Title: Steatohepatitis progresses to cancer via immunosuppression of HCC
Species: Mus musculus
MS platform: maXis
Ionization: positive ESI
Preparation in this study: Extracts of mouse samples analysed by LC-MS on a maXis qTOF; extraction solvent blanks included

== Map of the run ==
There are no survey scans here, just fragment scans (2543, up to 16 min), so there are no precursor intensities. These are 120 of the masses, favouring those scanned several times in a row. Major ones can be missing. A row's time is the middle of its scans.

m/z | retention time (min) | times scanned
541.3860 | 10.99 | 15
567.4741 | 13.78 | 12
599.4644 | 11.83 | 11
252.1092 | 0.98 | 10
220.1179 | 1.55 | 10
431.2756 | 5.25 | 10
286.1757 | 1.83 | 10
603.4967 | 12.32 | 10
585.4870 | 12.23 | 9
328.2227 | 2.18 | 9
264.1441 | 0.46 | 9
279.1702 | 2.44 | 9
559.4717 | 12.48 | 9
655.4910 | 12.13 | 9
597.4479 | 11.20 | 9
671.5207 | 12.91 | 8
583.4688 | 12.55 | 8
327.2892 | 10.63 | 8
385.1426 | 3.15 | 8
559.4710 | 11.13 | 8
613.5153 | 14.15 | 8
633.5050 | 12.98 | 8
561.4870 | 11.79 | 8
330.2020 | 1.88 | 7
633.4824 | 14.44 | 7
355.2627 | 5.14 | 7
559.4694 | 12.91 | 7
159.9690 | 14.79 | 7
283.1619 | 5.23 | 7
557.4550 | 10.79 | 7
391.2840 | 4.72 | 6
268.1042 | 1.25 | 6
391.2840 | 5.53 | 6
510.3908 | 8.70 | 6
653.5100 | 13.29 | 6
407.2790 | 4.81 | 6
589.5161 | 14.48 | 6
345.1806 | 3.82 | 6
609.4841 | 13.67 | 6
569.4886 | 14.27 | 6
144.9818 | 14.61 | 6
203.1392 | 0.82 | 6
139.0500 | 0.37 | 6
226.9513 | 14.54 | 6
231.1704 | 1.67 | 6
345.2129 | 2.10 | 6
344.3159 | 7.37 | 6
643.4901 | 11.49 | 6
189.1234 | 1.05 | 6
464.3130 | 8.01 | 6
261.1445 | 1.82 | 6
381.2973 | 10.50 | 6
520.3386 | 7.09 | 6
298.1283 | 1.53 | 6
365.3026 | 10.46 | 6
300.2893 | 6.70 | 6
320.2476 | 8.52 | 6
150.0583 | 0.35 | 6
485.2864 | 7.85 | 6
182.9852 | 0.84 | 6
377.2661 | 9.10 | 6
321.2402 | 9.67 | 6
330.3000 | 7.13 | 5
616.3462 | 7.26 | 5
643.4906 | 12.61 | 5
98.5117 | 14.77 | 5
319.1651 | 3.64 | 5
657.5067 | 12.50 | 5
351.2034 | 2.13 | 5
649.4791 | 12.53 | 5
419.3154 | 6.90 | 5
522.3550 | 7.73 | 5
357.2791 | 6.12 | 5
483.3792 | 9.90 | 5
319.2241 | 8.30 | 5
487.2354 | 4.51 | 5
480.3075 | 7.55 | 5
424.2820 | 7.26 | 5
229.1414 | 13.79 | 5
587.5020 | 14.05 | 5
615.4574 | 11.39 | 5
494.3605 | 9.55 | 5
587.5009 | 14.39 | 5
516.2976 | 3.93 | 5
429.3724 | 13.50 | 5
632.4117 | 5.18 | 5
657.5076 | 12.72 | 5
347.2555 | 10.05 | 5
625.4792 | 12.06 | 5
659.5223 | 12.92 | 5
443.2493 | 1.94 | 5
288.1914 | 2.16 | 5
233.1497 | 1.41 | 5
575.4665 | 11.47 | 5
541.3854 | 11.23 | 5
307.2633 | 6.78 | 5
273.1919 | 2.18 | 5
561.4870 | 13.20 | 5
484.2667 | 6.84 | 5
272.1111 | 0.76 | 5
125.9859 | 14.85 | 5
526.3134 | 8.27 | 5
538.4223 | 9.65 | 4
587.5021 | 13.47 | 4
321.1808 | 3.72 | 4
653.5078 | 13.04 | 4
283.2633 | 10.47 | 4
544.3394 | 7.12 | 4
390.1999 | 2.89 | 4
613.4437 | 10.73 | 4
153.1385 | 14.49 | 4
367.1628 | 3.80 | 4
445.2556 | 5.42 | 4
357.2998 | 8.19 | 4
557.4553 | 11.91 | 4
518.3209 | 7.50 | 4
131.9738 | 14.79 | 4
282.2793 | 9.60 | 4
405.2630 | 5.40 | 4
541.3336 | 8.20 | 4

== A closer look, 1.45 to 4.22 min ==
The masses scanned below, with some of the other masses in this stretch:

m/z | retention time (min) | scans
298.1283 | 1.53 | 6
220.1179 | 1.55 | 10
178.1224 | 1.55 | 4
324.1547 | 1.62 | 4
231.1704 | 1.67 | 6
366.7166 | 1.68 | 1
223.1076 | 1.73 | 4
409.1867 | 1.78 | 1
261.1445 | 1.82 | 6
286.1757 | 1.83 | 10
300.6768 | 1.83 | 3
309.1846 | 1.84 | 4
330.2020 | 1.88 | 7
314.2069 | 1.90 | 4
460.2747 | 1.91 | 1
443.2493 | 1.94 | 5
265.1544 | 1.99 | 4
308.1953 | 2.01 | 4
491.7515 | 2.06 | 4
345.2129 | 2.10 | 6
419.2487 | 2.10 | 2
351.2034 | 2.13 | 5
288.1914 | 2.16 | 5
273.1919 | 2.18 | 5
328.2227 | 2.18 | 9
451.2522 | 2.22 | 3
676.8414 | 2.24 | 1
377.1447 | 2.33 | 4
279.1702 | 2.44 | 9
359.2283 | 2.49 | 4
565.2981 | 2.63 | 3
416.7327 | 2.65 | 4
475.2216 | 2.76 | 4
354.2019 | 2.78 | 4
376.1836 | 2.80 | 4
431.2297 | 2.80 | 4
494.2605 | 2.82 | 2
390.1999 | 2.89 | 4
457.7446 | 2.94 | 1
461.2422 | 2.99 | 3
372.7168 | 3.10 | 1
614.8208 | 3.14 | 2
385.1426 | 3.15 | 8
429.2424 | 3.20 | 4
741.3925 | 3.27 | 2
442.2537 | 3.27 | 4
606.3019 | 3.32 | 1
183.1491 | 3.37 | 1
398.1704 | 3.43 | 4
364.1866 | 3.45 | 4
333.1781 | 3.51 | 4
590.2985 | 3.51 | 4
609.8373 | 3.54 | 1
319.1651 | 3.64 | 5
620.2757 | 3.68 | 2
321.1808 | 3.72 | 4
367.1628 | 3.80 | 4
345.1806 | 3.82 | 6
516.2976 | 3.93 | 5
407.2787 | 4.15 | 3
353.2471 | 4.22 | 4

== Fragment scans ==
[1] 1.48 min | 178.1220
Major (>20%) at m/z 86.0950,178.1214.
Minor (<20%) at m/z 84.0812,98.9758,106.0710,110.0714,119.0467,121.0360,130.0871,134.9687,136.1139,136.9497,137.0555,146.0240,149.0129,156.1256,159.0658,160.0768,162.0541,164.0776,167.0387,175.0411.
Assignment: Tentative composition C11H16NO+. A better scan would help confirm this.

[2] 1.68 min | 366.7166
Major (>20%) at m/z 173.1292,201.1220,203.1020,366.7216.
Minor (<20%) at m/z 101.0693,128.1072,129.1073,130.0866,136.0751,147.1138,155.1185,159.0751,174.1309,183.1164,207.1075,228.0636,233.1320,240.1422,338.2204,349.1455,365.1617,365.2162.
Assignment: Small ions: 130.0866 C6H12NO2+, 128.1072 C7H14NO+. No confident formula. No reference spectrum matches.

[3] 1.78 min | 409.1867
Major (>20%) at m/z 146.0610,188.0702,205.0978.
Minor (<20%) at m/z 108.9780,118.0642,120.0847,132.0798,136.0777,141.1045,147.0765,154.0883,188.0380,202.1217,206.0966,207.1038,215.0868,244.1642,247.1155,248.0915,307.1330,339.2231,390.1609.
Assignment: Composition C22H25N4O4+; not identified further.
Peak assignments:
  m/z 118.0642 C8H8N+
  m/z 132.0798 C9H10N+
  m/z 147.0765 C5H11N2O3+
  m/z 188.0702 C11H10NO2+
  m/z 202.1217 C13H16NO+
  m/z 205.0978 C11H13N2O2+
  m/z 206.0966 C15H12N+
  m/z 248.0915 C13H14NO4+ loss of C9H11N3
  m/z 307.1330 C20H19O3+ loss of C2H6N4O

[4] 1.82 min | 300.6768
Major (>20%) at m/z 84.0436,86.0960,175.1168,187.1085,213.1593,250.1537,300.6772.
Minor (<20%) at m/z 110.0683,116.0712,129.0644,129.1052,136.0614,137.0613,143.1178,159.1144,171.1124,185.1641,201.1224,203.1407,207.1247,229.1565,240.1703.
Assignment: Small ions: 86.0960 C5H12N+, 84.0436 C4H6NO+. Often a marker: 86.0960 (leucine or isoleucine immonium), 84.0436 (glutamate or glutamine fragment); isomers are possible. No confident formula. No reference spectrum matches.

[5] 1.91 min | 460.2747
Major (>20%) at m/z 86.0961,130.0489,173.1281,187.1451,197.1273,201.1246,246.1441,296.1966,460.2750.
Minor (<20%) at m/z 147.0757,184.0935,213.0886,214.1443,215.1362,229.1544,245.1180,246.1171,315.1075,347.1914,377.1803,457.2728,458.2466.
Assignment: Small ions: 173.1281 C8H17N2O2+, 147.0757 C5H11N2O3+, 86.0961 C5H12N+. Often a marker: 86.0961 (leucine or isoleucine immonium); isomers are possible. No confident formula. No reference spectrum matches.

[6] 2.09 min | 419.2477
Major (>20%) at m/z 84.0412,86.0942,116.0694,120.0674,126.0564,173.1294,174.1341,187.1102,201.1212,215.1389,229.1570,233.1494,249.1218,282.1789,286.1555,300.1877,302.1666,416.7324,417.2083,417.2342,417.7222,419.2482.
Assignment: No confident formula. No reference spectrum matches.

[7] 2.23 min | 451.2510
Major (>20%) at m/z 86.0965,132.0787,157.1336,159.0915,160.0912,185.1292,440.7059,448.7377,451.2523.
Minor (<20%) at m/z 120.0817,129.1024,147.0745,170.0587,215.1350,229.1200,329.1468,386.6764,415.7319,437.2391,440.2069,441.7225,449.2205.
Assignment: Tentative composition C20H36N4NaO6+. This ion alone may not settle the call.

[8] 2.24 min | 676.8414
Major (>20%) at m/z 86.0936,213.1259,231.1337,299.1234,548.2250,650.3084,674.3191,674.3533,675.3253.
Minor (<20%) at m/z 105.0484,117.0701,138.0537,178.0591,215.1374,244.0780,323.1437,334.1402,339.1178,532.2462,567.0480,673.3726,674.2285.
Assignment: Small ions: 117.0701 C9H9+. No confident formula. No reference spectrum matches.

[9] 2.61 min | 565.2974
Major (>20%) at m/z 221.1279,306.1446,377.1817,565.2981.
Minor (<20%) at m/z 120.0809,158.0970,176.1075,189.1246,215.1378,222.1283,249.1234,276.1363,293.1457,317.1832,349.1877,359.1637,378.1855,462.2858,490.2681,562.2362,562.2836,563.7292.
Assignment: Likely formula C26H40N6O8 ([M+H]+, ion C26H41N6O8+).
Peak assignments:
  m/z 120.0809 C8H10N+
  m/z 158.0970 C11H12N+
  m/z 176.1075 C11H14NO+
  m/z 221.1279 C12H17N2O2+
  m/z 249.1234 C13H17N2O3+
  m/z 293.1457 C10H21N4O6+
  m/z 306.1446 C15H20N3O4+
  m/z 377.1817 C18H25N4O5+ loss of C8H16N2O3
  m/z 565.2981 C26H41N6O8+ precursor

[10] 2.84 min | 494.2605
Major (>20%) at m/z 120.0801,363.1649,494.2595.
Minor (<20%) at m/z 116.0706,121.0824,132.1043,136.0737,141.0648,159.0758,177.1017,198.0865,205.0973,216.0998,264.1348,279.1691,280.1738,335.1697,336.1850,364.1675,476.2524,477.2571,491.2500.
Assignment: Likely formula C23H35N5O7 ([M+H]+, ion C23H36N5O7+). Class: Polypeptides.
Peak assignments:
  m/z 116.0706 C5H10NO2+
  m/z 120.0801 C8H10N+
  m/z 141.0648 C6H9N2O2+
  m/z 159.0758 C6H11N2O3+
  m/z 177.1017 C10H13N2O+
  m/z 198.0865 C8H12N3O3+
  m/z 205.0973 C11H13N2O2+
  m/z 264.1348 C13H18N3O3+
  m/z 279.1691 C15H23N2O3+
  m/z 335.1697 C16H23N4O4+ loss of C7H13NO3
  m/z 363.1649 C17H23N4O5+ loss of C6H13NO2
  m/z 494.2595 C23H36N5O7+ precursor

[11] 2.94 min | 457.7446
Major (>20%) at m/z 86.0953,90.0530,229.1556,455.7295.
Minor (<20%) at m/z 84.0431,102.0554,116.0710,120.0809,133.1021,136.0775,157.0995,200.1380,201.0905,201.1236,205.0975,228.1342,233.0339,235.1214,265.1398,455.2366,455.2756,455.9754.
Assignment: Small ions: 120.0809 C8H10N+, 116.0710 C5H10NO2+, 102.0554 C4H8NO2+. No confident formula. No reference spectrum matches.

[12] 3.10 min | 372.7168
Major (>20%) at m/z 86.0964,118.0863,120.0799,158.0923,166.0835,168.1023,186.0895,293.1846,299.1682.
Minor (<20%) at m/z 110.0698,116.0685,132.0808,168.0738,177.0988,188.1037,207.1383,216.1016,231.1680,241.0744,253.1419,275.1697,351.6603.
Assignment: Small ions: 168.1023 C9H14NO2+, 158.0923 C6H12N3O2+, 132.0808 C9H10N+, 118.0863 C5H12NO2+, 86.0964 C5H12N+. Often a marker: 86.0964 (leucine or isoleucine immonium); isomers are possible. No confident formula. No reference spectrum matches.

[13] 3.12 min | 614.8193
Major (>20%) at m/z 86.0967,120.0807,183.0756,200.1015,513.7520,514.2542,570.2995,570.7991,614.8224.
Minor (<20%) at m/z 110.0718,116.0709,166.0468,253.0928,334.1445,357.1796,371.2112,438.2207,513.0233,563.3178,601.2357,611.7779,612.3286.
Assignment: Small ions: 120.0807 C8H10N+, 116.0709 C5H10NO2+, 86.0967 C5H12N+. Often a marker: 120.0807 (phenylalanine immonium), 86.0967 (leucine or isoleucine immonium); isomers are possible. No confident formula. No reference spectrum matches.

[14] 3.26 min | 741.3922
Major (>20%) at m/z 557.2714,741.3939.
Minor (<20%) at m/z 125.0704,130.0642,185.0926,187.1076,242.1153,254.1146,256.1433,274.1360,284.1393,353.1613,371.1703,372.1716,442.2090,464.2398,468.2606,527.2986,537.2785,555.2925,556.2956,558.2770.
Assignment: Likely formula C36H52N8O9 ([M+H]+, ion C36H53N8O9+).
Peak assignments:
  m/z 125.0704 C6H9N2O+
  m/z 130.0642 C9H8N+
  m/z 185.0926 C8H13N2O3+
  m/z 187.1076 C8H15N2O3+
  m/z 242.1153 C11H12N7+
  m/z 254.1146 C12H12N7+
  m/z 256.1433 C15H18N3O+
  m/z 274.1360 C6H20N5O7+
  m/z 284.1393 C16H18N3O2+
  m/z 353.1613 C19H21N4O3+
  m/z 741.3939 C36H53N8O9+ precursor

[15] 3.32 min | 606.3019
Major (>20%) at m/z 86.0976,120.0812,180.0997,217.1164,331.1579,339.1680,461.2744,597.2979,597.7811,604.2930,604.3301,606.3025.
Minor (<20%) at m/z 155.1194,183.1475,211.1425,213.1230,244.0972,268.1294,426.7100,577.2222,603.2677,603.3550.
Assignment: Small ions: 120.0812 C8H10N+. Often a marker: 120.0812 (phenylalanine immonium); isomers are possible. No confident formula. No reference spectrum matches.

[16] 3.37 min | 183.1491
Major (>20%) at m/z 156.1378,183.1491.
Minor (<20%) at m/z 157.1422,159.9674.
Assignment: Likely formula C10H18N2O ([M+H]+, ion C10H19N2O+).
Peak assignments:
  m/z 156.1378 C9H18NO+ loss of HCN
  m/z 183.1491 C10H19N2O+ precursor

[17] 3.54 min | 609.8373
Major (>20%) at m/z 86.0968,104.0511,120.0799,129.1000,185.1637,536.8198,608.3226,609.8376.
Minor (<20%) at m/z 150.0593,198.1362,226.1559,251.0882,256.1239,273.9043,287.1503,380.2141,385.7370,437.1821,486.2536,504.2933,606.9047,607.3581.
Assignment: Small ions: 120.0799 C8H10N+, 86.0968 C5H12N+. Often a marker: 120.0799 (phenylalanine immonium), 86.0968 (leucine or isoleucine immonium); isomers are possible. No confident formula. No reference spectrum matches.

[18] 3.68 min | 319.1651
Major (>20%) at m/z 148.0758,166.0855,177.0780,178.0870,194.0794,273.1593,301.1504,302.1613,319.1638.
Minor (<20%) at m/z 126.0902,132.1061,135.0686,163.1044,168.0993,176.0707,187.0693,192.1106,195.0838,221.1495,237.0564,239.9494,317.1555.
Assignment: Likely formula C17H22N2O4 ([M+H]+, ion C17H23N2O4+). A better scan would help confirm this.
Peak assignments:
  m/z 126.0902 C7H12NO+ loss of C10H11NO3
  m/z 135.0686 C8H9NO+•
  m/z 148.0758 C9H10NO+ loss of C8H13NO3
  m/z 166.0855 C9H12NO2+ loss of C8H11NO2
  m/z 176.0707 C10H10NO2+ loss of C7H13NO2
  m/z 177.0780 C10H11NO2+•
  m/z 178.0870 C10H12NO2+ loss of C7H11NO2
  m/z 273.1593 C16H21N2O2+ loss of CH2O2
  m/z 302.1613 C17H22N2O3+•
  m/z 319.1638 C17H23N2O4+ precursor
Possible structures for C17H22N2O4 [M+H]+ (probability):
  CCc1c(Cc2[nH]c(C(=O)O)c(C)c2CC)[nH]c(C(=O)O)c1C: 13%
  something else: 87%

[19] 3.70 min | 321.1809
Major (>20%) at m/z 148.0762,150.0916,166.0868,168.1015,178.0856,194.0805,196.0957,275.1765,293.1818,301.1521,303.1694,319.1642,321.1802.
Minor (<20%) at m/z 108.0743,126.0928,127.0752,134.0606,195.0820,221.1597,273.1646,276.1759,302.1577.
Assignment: Tentative composition C17H25N2O4+.
Peak assignments:
  m/z 127.0752 C7H11O2+ loss of C10H14N2O2
  m/z 134.0606 C8H8NO+ loss of C9H17NO3
  m/z 148.0762 C9H10NO+ loss of C8H15NO3
  m/z 150.0916 C9H12NO+ loss of C8H13NO3
  m/z 166.0868 C9H12NO2+ loss of C8H13NO2
  m/z 168.1015 C9H14NO2+ loss of C8H11NO2
  m/z 178.0856 C10H12NO2+ loss of C7H13NO2
  m/z 194.0805 C10H12NO3+ loss of C7H13NO
  m/z 196.0957 C10H14NO3+ loss of C7H11NO
  m/z 303.1694 C17H23N2O3+ loss of H2O
  m/z 321.1802 C17H25N2O4+ precursor

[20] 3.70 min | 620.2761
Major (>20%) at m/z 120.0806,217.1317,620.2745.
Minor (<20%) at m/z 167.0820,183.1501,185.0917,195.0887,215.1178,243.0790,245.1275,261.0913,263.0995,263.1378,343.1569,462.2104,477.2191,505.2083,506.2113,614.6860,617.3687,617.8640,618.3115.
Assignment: Likely formula C29H41N5O8S ([M+H]+, ion C29H42N5O8S+). A better scan would help confirm this.
Peak assignments:
  m/z 120.0806 C8H10N+
  m/z 167.0820 C8H11N2O2+
  m/z 185.0917 C8H13N2O3+
  m/z 195.0887 C10H13NO3+•
  m/z 215.1178 C13H15N2O+
  m/z 217.1317 C11H15N5+•
  m/z 245.1275 C14H17N2O2+
  m/z 261.0913 C18H13O2+
  m/z 263.1378 C14H19N2O3+
  m/z 477.2191 C28H33N2O3S+
  m/z 505.2083 C27H29N4O6+
  m/z 506.2113 C28H32N3O4S+
  m/z 620.2745 C29H42N5O8S+ precursor
Possible structures for C29H41N5O8S [M+H]+ (probability):
  CSCCC(NC(=O)C(N)CCC(=O)O)C(=O)N1CCCC1C(=O)NC(Cc1ccccc1)C(=O)N1CCCC1C(=O)O (in silico): 19%
  something else: 81%

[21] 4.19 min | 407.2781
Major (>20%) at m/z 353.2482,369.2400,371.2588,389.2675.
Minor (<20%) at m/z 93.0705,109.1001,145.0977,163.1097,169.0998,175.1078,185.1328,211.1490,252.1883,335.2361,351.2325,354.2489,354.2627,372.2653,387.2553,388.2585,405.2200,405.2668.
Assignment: Likely formula C24H38O5 ([M+H]+, ion C24H39O5+). Class: Steroids and steroid derivatives.
Peak assignments:
  m/z 93.0705 C7H9+
  m/z 109.1001 C8H13+
  m/z 185.1328 C14H17+
  m/z 335.2361 C24H31O+
  m/z 353.2482 C24H33O2+ loss of 3 H2O
  m/z 371.2588 C24H35O3+ loss of 2 H2O
  m/z 372.2653 C24H36O3+•
  m/z 389.2675 C24H37O4+ loss of H2O

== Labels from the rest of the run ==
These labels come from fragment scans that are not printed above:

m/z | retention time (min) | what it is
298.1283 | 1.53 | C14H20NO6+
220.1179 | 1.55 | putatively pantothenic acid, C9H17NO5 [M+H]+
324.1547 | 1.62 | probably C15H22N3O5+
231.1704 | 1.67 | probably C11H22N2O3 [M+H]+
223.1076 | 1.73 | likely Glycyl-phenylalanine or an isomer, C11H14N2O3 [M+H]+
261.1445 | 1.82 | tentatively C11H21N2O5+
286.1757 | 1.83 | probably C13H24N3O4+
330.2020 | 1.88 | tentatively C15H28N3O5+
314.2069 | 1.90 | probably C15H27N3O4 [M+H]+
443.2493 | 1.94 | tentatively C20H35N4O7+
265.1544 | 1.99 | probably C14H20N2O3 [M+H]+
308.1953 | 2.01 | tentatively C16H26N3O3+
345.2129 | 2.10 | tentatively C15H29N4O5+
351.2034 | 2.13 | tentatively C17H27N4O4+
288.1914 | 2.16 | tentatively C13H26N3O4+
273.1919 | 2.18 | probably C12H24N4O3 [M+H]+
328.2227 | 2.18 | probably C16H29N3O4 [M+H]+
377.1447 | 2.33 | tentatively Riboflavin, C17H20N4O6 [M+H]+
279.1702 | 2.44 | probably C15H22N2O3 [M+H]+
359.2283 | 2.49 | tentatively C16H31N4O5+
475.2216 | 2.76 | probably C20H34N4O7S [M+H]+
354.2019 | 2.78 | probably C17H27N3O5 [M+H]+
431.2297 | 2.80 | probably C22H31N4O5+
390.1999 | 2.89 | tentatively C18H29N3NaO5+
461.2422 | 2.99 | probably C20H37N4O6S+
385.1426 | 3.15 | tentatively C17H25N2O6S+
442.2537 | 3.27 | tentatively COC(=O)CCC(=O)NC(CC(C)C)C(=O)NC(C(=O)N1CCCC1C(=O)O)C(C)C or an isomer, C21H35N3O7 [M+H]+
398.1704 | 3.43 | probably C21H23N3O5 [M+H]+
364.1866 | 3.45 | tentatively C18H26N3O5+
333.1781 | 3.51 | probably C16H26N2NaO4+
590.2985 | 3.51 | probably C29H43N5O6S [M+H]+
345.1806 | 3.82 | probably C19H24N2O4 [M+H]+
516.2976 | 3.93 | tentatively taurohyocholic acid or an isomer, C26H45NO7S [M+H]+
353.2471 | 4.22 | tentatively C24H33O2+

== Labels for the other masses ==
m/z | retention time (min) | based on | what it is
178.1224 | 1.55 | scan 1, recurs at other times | tentatively C11H16NO+ (perhaps background, or a peak's tail)
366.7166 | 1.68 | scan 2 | no label
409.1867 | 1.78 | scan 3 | C22H25N4O4+
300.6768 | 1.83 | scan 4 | no label
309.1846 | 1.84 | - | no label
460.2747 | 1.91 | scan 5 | no label
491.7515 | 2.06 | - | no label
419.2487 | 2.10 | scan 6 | no label
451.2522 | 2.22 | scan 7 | tentatively C20H36N4NaO6+
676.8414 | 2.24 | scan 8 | no label
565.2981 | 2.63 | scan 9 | probably C26H40N6O8 [M+H]+
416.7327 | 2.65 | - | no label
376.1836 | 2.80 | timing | probably [M+Na]+ of the molecule that gives 354.2019 (C17H27N3O5)
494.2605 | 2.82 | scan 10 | probably C23H35N5O7 [M+H]+
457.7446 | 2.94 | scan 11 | no label
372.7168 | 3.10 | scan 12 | no label
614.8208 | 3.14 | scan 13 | no label
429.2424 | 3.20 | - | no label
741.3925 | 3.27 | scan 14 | probably C36H52N8O9 [M+H]+
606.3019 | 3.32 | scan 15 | no label
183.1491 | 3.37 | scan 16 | probably C10H18N2O [M+H]+
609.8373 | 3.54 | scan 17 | no label
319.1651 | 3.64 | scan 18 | probably C17H22N2O4 [M+H]+
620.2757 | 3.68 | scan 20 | probably C29H41N5O8S [M+H]+
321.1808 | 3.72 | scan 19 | tentatively C17H25N2O4+
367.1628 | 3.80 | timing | probably [M+Na]+ of the molecule that gives 345.1806 (C19H24N2O4)
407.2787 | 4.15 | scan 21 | probably C24H38O5 [M+H]+

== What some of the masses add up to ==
- At 2.78 min, 2 masses probably come from one molecule, C17H27N3O5: 354.2019 [M+H]+ and 376.1836 [M+Na]+.
- At 3.82 min, 2 masses probably come from one molecule, C19H24N2O4: 345.1806 [M+H]+ and 367.1628 [M+Na]+.